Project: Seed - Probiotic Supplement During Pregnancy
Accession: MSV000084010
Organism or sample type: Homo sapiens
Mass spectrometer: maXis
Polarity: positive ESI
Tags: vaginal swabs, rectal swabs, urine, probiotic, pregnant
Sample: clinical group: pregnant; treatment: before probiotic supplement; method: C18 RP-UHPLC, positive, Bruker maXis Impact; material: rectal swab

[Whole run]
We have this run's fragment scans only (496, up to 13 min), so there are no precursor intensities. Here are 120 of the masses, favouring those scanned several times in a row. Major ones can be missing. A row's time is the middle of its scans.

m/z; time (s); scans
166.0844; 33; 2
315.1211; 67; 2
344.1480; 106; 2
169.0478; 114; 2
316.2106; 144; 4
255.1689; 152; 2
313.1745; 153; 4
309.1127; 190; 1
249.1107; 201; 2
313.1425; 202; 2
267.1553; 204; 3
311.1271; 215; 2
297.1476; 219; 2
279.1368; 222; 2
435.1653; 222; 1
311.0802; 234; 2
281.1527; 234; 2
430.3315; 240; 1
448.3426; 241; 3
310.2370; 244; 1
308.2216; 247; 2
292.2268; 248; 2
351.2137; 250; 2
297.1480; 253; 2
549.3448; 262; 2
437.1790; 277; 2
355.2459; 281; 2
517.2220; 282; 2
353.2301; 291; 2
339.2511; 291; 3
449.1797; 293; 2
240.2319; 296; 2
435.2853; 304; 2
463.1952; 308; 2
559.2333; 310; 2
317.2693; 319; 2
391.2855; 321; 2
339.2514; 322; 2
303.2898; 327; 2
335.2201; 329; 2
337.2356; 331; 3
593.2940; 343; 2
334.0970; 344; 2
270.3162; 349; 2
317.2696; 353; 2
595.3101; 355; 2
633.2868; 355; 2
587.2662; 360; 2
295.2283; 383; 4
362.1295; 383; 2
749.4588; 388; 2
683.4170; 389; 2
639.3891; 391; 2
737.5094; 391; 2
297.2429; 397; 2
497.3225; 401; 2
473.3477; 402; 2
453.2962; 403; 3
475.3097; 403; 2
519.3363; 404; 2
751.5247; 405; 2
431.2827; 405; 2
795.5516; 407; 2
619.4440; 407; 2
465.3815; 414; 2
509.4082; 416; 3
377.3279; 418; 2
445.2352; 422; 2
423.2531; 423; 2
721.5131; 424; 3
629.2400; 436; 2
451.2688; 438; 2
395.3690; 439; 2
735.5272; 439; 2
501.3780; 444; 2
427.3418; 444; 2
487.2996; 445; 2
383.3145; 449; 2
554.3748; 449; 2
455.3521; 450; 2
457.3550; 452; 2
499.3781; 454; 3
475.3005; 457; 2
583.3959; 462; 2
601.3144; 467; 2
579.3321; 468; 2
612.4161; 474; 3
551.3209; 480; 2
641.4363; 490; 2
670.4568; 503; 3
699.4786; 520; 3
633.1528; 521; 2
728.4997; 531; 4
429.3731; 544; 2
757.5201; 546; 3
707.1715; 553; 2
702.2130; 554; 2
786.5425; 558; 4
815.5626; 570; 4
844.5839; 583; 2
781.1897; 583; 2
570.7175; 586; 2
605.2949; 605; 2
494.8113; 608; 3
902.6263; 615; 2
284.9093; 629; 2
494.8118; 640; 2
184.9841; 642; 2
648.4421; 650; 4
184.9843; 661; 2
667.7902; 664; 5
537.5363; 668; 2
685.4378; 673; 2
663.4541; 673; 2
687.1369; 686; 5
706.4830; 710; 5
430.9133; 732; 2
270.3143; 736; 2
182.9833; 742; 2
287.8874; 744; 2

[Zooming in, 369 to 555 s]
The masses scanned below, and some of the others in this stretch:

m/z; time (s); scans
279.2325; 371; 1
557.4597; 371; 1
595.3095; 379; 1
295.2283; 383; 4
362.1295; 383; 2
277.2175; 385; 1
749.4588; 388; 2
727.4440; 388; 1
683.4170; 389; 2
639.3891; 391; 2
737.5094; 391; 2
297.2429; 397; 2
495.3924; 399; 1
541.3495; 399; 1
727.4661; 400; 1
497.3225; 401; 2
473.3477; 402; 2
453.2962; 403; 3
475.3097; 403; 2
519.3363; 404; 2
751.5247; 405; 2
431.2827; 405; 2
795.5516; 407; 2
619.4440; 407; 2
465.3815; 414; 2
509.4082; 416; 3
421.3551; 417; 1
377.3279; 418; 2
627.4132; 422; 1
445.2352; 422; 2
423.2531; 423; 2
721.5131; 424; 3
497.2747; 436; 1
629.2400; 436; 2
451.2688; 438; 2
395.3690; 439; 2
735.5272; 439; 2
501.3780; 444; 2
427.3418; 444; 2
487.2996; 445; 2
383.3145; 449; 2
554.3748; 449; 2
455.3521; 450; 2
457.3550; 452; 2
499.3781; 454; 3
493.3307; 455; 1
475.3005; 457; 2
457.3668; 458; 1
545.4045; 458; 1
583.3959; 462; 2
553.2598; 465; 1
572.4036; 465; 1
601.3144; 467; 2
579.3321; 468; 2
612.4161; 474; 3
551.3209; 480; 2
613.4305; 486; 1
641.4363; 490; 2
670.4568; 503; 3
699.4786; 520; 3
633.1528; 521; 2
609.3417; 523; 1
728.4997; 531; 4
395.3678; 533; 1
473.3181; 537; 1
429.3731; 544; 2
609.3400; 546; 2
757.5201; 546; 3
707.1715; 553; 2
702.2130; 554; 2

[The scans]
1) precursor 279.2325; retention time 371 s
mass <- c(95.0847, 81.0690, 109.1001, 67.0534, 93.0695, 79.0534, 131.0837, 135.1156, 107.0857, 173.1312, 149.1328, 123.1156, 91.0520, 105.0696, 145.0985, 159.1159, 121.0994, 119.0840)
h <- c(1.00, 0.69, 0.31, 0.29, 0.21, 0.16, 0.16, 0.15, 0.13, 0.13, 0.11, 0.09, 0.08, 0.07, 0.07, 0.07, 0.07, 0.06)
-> C18H30O2, seen as [M+H]+: FA 18:3.
Peak assignments: 149.1328 = C11H17+ (loss of C7H14O2); 145.0985 = C11H13+; 135.1156 = C10H15+ (loss of C8H16O2); 131.0837 = C10H11+; 123.1156 = C9H15+ (loss of C9H16O2); 121.0994 = C9H13+ (loss of C9H18O2); 119.0840 = C9H11+ (loss of C9H20O2); 109.1001 = C8H13+ (loss of C10H18O2); 107.0857 = C8H11+ (loss of C10H20O2); 105.0696 = C8H9+ (loss of C10H22O2); 95.0847 = C7H11+ (loss of C11H20O2); 93.0695 = C7H9+ (loss of C11H22O2); 91.0520 = C7H7+ (loss of C11H24O2); 81.0690 = C6H9+ (loss of C12H22O2); 79.0534 = C6H7+; 67.0534 = C5H7+

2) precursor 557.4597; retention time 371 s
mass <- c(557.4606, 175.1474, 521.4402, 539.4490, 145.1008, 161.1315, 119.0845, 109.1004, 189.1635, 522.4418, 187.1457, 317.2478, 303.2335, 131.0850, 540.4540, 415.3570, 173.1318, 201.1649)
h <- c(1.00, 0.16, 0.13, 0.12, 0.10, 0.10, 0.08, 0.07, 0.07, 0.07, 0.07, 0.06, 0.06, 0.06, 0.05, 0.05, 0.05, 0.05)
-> Elutes with scan 1, and the two masses fit one molecule, C18H30O2, as [M+H]+ there and [2M+H]+ here. From this scan alone: Precursor loses H2O to 539.4490. Ranked ion formulas (unconfirmed): C33H65O4S+, score 0.86. If right, neutral C33H64O4S, [M+H]+. Assuming C33H65O4S+: assigned product ions: 539.4490 C33H63O3S+, 521.4402 C33H61O2S+, 415.3570 C25H51O2S+, 317.2478 C18H37O2S+, 189.1635 C14H21+, 187.1457 C14H19+, 175.1474 C13H19+, 173.1318 C13H17+, 161.1315 C12H17+, 145.1008 C11H13+, 131.0850 C10H11+, 119.0845 C9H11+, 109.1004 C8H13+. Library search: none.

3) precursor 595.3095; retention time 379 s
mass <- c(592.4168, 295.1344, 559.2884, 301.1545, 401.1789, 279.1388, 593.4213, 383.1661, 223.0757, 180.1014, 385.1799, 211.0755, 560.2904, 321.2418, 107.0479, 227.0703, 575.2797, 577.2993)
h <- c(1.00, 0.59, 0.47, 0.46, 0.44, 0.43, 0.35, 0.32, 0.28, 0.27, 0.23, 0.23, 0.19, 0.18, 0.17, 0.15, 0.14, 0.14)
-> Best ion formula, uncertain: C38H43O6+. This scan alone may not settle the call.
Peak assignments: 385.1799 = C26H25O3+; 383.1661 = C26H23O3+; 321.2418 = C20H33O3+; 301.1545 = C22H21O+; 295.1344 = C19H19O3+; 279.1388 = C19H19O2+; 227.0703 = C14H11O3+; 223.0757 = C15H11O2+; 211.0755 = C14H11O2+; 107.0479 = C7H7O+

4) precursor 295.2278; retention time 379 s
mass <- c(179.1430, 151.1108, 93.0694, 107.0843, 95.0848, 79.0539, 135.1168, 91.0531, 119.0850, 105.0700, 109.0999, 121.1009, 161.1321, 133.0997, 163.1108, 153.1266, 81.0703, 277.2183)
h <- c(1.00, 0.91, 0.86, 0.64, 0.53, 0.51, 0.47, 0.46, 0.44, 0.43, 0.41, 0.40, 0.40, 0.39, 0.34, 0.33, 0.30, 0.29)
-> C18H31O3+; most likely C18H30O3 as [M+H]+. No structure assigned.
Peak assignments: 179.1430 = C12H19O+ (loss of C6H12O2); 163.1108 = C11H15O+ (loss of C7H16O2); 161.1321 = C12H17+ (loss of C6H14O3); 153.1266 = C10H17O+ (loss of C8H14O2); 151.1108 = C10H15O+ (loss of C8H16O2); 135.1168 = C10H15+ (loss of C8H16O3); 133.0997 = C10H13+ (loss of C8H18O3); 121.1009 = C9H13+ (loss of C9H18O3); 119.0850 = C9H11+ (loss of C9H20O3); 109.0999 = C8H13+ (loss of C10H18O3); 107.0843 = C8H11+ (loss of C10H20O3); 105.0700 = C8H9+ (loss of C10H22O3); 95.0848 = C7H11+; 93.0694 = C7H9+; 91.0531 = C7H7+; 81.0703 = C6H9+; 79.0539 = C6H7+

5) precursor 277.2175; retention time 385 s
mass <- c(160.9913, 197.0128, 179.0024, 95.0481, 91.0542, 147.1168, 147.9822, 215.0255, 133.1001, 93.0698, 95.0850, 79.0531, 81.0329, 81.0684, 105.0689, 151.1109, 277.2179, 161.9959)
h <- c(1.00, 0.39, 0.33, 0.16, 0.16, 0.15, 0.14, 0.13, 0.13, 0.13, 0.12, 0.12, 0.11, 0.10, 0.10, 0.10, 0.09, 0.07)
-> Elutes with scan 4, and the two masses fit one molecule, C18H30O3, as [M+H]+ there and [M+H-H2O]+ here. So this ion is probably C18H29O2+.

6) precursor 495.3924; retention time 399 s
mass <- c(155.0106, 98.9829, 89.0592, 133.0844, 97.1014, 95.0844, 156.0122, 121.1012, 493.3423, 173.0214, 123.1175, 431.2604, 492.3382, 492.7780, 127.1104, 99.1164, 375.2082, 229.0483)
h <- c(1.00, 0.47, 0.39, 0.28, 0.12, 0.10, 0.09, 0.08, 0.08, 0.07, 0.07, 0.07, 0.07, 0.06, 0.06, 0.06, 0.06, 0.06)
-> Best ion formula, uncertain: C26H55O8+. This scan alone may not settle the call. Some main peaks are unassigned, so the spectrum may be mixed.

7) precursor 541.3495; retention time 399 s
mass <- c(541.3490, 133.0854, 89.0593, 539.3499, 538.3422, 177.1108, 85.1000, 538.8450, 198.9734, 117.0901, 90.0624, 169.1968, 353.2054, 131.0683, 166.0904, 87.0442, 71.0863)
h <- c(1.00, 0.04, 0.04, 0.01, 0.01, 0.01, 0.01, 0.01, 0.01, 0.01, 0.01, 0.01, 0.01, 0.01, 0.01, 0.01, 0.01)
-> Fragments with one fitting formula: 89.0593 C4H9O2+, 87.0442 C4H7O2+, 85.1000 C6H13+, 71.0863 C5H11+. No formula scored well. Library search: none.

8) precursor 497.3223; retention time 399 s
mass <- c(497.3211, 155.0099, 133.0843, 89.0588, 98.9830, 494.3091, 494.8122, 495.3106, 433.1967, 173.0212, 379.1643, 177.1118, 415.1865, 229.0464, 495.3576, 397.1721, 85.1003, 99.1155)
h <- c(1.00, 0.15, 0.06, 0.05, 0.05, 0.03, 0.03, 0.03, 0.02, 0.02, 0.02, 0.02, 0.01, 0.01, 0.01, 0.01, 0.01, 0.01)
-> Fragments with one fitting formula: 99.1155 C7H15+, 89.0588 C4H9O2+, 85.1003 C6H13+. Ranked ion formulas (unconfirmed): C24H50O8P+, score 0.20. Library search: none.

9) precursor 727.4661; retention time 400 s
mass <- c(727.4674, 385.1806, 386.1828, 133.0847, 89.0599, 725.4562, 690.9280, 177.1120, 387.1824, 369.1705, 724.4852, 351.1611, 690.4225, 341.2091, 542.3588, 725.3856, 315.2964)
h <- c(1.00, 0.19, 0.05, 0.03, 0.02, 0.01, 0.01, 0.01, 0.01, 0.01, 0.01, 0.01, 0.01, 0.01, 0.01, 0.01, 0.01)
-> Fragments with one fitting formula: 89.0599 C4H9O2+. Ranked ion formulas (unconfirmed): C39H67O12+, score 0.13. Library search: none.

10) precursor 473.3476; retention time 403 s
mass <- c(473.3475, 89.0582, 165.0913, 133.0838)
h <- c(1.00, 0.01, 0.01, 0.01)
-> C24H50NaO7+; most likely C24H50O7 as [M+Na]+. No structure assigned. Another ion of the same compound would help confirm this.
Peak assignments: 473.3475 = C24H50NaO7+ (precursor); 165.0913 = C10H13O2+

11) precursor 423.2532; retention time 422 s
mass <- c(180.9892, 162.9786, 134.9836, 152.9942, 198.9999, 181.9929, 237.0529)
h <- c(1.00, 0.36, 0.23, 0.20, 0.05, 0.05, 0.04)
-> Tentatively dibutyl 2-dibutoxyphosphorylbutanedioate, CCCCOC(=O)CC(C(=O)OCCCC)P(=O)(OCCCC)OCCCC (C20H39O7P, [M+H]+).
Chance of each structure for C20H39O7P [M+H]+: dibutyl 2-dibutoxyphosphorylbutanedioate, CCCCOC(=O)CC(C(=O)OCCCC)P(=O)(OCCCC)OCCCC: 64%; none of these: 36%
Peak assignments: 237.0529 = C8H14O6P+ (loss of C12H26O); 180.9892 = C4H6O6P+; 162.9786 = C4H4O5P+; 152.9942 = C3H6O5P+; 134.9836 = C3H4O4P+

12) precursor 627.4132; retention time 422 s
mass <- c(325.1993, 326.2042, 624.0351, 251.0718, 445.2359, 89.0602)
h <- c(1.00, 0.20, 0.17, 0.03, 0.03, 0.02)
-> Best ion formula, uncertain: C32H60NaO10+. Another ion of the same compound would help confirm this.

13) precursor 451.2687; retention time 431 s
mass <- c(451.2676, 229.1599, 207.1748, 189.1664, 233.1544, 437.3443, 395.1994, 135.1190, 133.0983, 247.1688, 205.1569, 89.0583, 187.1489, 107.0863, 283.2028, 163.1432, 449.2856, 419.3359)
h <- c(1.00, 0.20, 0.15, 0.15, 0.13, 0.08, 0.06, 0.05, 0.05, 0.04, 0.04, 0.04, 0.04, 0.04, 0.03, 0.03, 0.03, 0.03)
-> Precursor loses C4H8 to 395.1994. Fragments with one fitting formula: 107.0863 C8H11+, 89.0583 C4H9O2+. No formula scored well. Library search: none.

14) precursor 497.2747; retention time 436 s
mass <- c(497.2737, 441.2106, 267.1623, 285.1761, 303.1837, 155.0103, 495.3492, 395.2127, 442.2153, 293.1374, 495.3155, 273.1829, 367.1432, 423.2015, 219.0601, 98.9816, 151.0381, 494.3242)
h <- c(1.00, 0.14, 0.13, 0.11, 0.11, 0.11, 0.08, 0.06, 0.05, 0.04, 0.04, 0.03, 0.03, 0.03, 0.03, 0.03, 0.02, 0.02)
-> Ion formula C24H42NaO9+; adduct and structure open. Another ion of the same compound would help confirm this.

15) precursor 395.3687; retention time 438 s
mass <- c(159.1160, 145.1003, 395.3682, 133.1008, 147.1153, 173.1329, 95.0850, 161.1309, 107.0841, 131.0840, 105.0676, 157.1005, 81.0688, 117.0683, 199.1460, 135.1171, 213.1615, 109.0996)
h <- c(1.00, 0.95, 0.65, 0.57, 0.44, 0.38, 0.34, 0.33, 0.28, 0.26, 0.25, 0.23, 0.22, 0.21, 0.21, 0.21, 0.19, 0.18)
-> Best ion formula, uncertain: C29H47+.
Chance of each structure: Ikshusterol, CCC(CCC(C)C1CCC2C3C(O)C=C4CC(O)CCC4(C)C3CCC12C)C(C)C as [M+H-2H2O]+: 19%; Stigmast-4-ene-3,6-diol, CCC(CCC(C)C1CCC2C3CC(O)C4=CC(O)CCC4(C)C3CCC12C)C(C)C as [M+H-2H2O]+: 4%; CCC(CCC(C)C1CCC2C3C=CC4=CC=CCC4(C)C3CCC12C)C(C)C as [M+H]+: 4%; none of these: 73%
Peak assignments: 395.3682 = C29H47+ (precursor); 213.1615 = C16H21+ (loss of C13H26); 199.1460 = C15H19+ (loss of C14H28); 173.1329 = C13H17+; 161.1309 = C12H17+; 159.1160 = C12H15+; 157.1005 = C12H13+; 147.1153 = C11H15+; 145.1003 = C11H13+; 135.1171 = C10H15+; 133.1008 = C10H13+; 131.0840 = C10H11+; 117.0683 = C9H9+; 109.0996 = C8H13+; 107.0841 = C8H11+; 105.0676 = C8H9+; 95.0850 = C7H11+; 81.0688 = C6H9+

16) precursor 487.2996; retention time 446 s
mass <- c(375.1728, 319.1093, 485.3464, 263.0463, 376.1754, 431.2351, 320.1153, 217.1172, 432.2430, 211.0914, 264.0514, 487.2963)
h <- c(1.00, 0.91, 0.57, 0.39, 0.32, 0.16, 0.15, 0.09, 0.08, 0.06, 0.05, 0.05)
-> Tentatively CC(C)(C)c1cc2c(c(C(C)(C)C)c1)OP(=O)(O)Oc1c(cc(C(C)(C)C)cc1C(C)(C)C)C2 (C29H43O4P, [M+H]+).
Chance of each structure for C29H43O4P [M+H]+: CC(C)(C)c1cc2c(c(C(C)(C)C)c1)OP(=O)(O)Oc1c(cc(C(C)(C)C)cc1C(C)(C)C)C2: 56%; none of these: 44%
Peak assignments: 487.2963 = C29H44O4P+ (precursor); 431.2351 = C25H36O4P+ (loss of C4H8); 375.1728 = C21H28O4P+ (loss of C8H16); 319.1093 = C17H20O4P+ (loss of C12H24)

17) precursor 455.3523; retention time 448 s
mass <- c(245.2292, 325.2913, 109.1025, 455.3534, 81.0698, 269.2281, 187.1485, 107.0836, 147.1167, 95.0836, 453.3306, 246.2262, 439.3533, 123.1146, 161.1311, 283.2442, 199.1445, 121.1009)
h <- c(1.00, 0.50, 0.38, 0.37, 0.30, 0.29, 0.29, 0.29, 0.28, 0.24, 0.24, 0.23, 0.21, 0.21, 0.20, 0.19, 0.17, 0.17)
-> Ion formula C30H47O3+; adduct and structure open.

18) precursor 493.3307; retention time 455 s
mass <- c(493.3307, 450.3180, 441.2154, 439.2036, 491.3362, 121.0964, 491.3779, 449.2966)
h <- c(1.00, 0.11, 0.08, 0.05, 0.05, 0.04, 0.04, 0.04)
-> Best ion formula, uncertain: C30H46NaO4+. Another ion of the same compound would help confirm this.

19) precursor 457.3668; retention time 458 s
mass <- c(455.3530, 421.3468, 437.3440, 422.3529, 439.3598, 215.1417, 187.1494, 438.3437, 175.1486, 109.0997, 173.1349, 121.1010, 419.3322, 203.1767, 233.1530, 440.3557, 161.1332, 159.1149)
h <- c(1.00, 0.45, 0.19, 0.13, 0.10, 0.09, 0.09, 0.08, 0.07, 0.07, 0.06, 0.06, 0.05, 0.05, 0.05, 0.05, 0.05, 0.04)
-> Best ion formula, uncertain: C30H49O3+. This scan alone may not settle the call.

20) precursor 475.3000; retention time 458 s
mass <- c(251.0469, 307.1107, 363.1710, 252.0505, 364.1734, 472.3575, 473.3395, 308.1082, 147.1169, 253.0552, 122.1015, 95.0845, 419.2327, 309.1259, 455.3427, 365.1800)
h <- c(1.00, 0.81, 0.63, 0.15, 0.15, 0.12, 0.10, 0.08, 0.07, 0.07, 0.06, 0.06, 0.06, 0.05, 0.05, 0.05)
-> C28H44O4P+; most likely C28H43O4P as [M+H]+. No structure assigned.

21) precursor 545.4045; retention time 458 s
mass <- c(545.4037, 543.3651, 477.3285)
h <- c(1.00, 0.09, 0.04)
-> Ion formula C28H58NaO8+; adduct and structure open. Another ion of the same compound would help confirm this.

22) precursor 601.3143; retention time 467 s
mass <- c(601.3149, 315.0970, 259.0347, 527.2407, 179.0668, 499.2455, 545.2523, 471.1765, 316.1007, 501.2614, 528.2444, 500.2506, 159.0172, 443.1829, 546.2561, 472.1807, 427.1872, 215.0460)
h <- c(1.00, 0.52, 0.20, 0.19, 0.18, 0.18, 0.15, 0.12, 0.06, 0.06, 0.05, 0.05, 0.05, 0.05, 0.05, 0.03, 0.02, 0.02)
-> C28H51NaO10P+; most likely C28H51O10P as [M+Na]+. No structure assigned. This scan alone may not settle the call.
Peak assignments: 527.2407 = C24H41NaO9P+ (loss of C4H10O); 471.1765 = C20H33NaO9P+ (loss of C8H18O); 179.0668 = C8H12NaO3+; 159.0172 = C4H9NaO3P+

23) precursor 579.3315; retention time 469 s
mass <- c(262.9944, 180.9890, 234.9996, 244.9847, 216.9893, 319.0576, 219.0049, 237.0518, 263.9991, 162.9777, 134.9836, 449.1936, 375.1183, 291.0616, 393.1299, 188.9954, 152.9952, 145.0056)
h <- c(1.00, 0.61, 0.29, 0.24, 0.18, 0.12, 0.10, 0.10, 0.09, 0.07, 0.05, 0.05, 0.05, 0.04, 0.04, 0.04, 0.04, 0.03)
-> Comes out with scan 22, and together they fit one molecule, C28H51O10P, as [M+Na]+ there and [M+H]+ here. That would make the ion C28H52O10P+.
Chance of each structure for C28H51O10P [M+H]+: CCCCOC(=O)CC(C(=O)OCCCC)P(=O)(OCCCC)C(CC(=O)OCCCC)C(=O)OCCCC (in silico): 10%; none of these: 90%
Peak assignments: 449.1936 = C20H34O9P+ (loss of C8H18O); 244.9847 = C8H6O7P+; 216.9893 = C7H6O6P+; 180.9890 = C4H6O6P+; 162.9777 = C4H4O5P+; 134.9836 = C3H4O4P+

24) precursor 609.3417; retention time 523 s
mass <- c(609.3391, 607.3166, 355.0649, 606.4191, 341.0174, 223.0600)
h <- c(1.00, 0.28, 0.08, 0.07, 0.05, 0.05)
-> Reads as siloxane background ion. This scan alone may not settle the call.

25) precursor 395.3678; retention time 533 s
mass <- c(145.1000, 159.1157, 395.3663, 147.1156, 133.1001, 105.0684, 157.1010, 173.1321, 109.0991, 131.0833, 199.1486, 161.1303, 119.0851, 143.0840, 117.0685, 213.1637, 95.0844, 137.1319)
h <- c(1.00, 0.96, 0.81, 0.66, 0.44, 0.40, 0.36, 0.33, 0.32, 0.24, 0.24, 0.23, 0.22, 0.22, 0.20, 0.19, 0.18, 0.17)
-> C29H47+; most likely C29H50O2 as [M+H-2H2O]+. No structure assigned.
Peak assignments: 395.3663 = C29H47+ (precursor); 213.1637 = C16H21+ (loss of C13H26); 199.1486 = C15H19+ (loss of C14H28); 173.1321 = C13H17+; 161.1303 = C12H17+; 159.1157 = C12H15+; 157.1010 = C12H13+; 147.1156 = C11H15+; 145.1000 = C11H13+; 143.0840 = C11H11+; 137.1319 = C10H17+; 133.1001 = C10H13+; 131.0833 = C10H11+; 119.0851 = C9H11+; 117.0685 = C9H9+; 109.0991 = C8H13+; 105.0684 = C8H9+; 95.0844 = C7H11+

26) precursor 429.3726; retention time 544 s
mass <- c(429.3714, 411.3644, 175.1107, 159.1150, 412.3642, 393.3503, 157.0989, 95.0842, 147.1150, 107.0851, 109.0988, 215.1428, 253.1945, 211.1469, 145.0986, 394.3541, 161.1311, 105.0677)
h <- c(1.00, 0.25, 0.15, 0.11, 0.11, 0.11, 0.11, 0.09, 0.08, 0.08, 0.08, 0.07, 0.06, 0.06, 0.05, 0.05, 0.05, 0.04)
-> [M+H]+ of C29H48O2; a weak lead is CCC(CCC(C)C1CCC2C3C(=O)C=C4CC(O)CCC4(C)C3CCC12C)C(C)C or something close to it.
Chance of each structure for C29H48O2 [M+H]+: CCC(CCC(C)C1CCC2C3C(=O)C=C4CC(O)CCC4(C)C3CCC12C)C(C)C: 24%; 6alpha-hydroxystigmast-4-en-3-one, CCC(CCC(C)C1CCC2C3CC(O)C4=CC(=O)CCC4(C)C3CCC12C)C(C)C: 10%; CCC(CCC(C)C1CCC2C3C(C=O)=C4CC(O)CCC4(C)C3CCC12C)C(C)C: 5%; none of these: 61%
Peak assignments: 429.3714 = C29H49O2+ (precursor); 411.3644 = C29H47O+ (loss of H2O); 393.3503 = C29H45+ (loss of 2 H2O); 215.1428 = C15H19O+; 211.1469 = C16H19+; 175.1107 = C12H15O+; 161.1311 = C12H17+; 159.1150 = C12H15+; 157.0989 = C12H13+; 147.1150 = C11H15+; 145.0986 = C11H13+; 109.0988 = C8H13+; 107.0851 = C8H11+; 105.0677 = C8H9+; 95.0842 = C7H11+

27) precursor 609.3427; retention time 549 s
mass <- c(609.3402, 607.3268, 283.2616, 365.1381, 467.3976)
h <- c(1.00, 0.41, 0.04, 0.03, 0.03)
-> Reads as siloxane background ion. This scan alone may not settle the call.

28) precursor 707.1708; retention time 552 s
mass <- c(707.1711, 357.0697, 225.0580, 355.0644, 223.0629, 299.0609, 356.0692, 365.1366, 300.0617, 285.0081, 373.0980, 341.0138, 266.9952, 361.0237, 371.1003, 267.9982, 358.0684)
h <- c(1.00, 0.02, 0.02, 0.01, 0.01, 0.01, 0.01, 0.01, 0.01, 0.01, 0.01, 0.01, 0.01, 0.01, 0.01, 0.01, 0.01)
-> Reads as siloxane background ion. This scan alone may not settle the call.

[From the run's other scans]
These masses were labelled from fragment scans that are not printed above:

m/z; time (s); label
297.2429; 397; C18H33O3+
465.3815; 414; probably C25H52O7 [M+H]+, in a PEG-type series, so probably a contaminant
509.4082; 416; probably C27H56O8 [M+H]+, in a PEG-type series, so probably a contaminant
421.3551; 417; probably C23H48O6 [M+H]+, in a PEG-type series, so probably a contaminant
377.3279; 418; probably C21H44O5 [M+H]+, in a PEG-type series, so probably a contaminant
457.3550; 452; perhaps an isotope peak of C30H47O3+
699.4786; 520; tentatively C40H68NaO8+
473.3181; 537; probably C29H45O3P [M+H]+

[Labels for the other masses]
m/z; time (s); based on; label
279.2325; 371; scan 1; putatively FA 18:3, C18H30O2 [M+H]+
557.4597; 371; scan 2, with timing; probably [2M+H]+ of the molecule that gives 279.2325 (putatively FA 18:3)
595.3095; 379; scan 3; tentatively C38H43O6+
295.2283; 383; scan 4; probably C18H30O3 [M+H]+
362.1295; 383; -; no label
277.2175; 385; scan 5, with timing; probably [M+H-H2O]+ of the molecule that gives 295.2283 (C18H30O3)
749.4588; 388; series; likely an ethoxylated polymer, one of a series with steps of C2H4O
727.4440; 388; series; likely an ethoxylated polymer, one of a series with steps of C2H4O
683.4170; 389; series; likely an ethoxylated polymer, one of a series with steps of C2H4O
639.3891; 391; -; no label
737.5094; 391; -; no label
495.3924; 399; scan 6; tentatively C26H55O8+ (the spectrum may be mixed)
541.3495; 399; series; likely an ethoxylated polymer, one of a series with steps of C2H4O
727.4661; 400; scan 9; no label
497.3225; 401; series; likely an ethoxylated polymer, one of a series with steps of C2H4O
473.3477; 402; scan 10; probably C24H50O7 [M+Na]+
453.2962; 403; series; likely an ethoxylated polymer, one of a series with steps of C2H4O
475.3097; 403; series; likely an ethoxylated polymer, one of a series with steps of C2H4O
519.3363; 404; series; likely an ethoxylated polymer, one of a series with steps of C2H4O
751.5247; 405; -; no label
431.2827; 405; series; likely an ethoxylated polymer, one of a series with steps of C2H4O
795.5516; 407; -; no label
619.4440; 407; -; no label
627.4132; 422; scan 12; tentatively C32H60NaO10+
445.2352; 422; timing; probably [M+Na]+ of the molecule that gives 423.2531 (tentatively dibutyl 2-dibutoxyphosphorylbutanedioate), usually a lab contaminant
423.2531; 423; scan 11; tentatively dibutyl 2-dibutoxyphosphorylbutanedioate, C20H39O7P [M+H]+, usually a lab contaminant
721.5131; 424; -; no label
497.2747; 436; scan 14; probably C24H42NaO9+
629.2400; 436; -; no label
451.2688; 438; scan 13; no label
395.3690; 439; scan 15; tentatively C29H47+
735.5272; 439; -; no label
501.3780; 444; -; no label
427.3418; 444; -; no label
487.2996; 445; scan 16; tentatively CC(C)(C)c1cc2c(c(C(C)(C)C)c1)OP(=O)(O)Oc1c(cc(C(C)(C)C)cc1C(C)(C)C)C2, C29H43O4P [M+H]+, usually a lab contaminant
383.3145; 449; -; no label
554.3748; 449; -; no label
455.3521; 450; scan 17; probably C30H47O3+
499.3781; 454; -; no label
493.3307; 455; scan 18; tentatively C30H46NaO4+
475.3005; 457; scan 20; probably C28H43O4P [M+H]+
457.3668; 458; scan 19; tentatively C30H49O3+
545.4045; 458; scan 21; probably C28H58NaO8+
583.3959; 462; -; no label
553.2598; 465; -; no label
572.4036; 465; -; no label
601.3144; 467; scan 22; probably C28H51O10P [M+Na]+
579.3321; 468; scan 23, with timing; probably [M+H]+ of the molecule that gives 601.3144 (C28H51O10P)
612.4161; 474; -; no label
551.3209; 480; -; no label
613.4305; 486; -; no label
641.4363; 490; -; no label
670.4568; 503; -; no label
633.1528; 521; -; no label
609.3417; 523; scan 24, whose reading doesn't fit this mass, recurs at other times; no label (perhaps background, or a peak's tail)
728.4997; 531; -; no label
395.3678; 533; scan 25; probably C29H50O2 [M+H-2H2O]+
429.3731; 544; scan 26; tentatively CCC(CCC(C)C1CCC2C3C(=O)C=C4CC(O)CCC4(C)C3CCC12C)C(C)C or an isomer, C29H48O2 [M+H]+
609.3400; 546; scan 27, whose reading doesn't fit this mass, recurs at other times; no label (perhaps background, or a peak's tail)
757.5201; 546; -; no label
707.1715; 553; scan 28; probably a siloxane background ion
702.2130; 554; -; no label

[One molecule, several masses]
- At 371 s, 2 masses probably come from one molecule, putatively FA 18:3 (C18H30O2): 279.2325 [M+H]+ and 557.4597 [2M+H]+.
- At 383 s, 2 masses probably come from one molecule, C18H30O3: 295.2283 [M+H]+ and 277.2175 [M+H-H2O]+.
- At 423 s, 2 masses probably come from one molecule, tentatively dibutyl 2-dibutoxyphosphorylbutanedioate (C20H39O7P), usually a lab contaminant: 423.2531 [M+H]+ and 445.2352 [M+Na]+.
- At 467 s, 2 masses probably come from one molecule, C28H51O10P: 601.3144 [M+Na]+ and 579.3321 [M+H]+.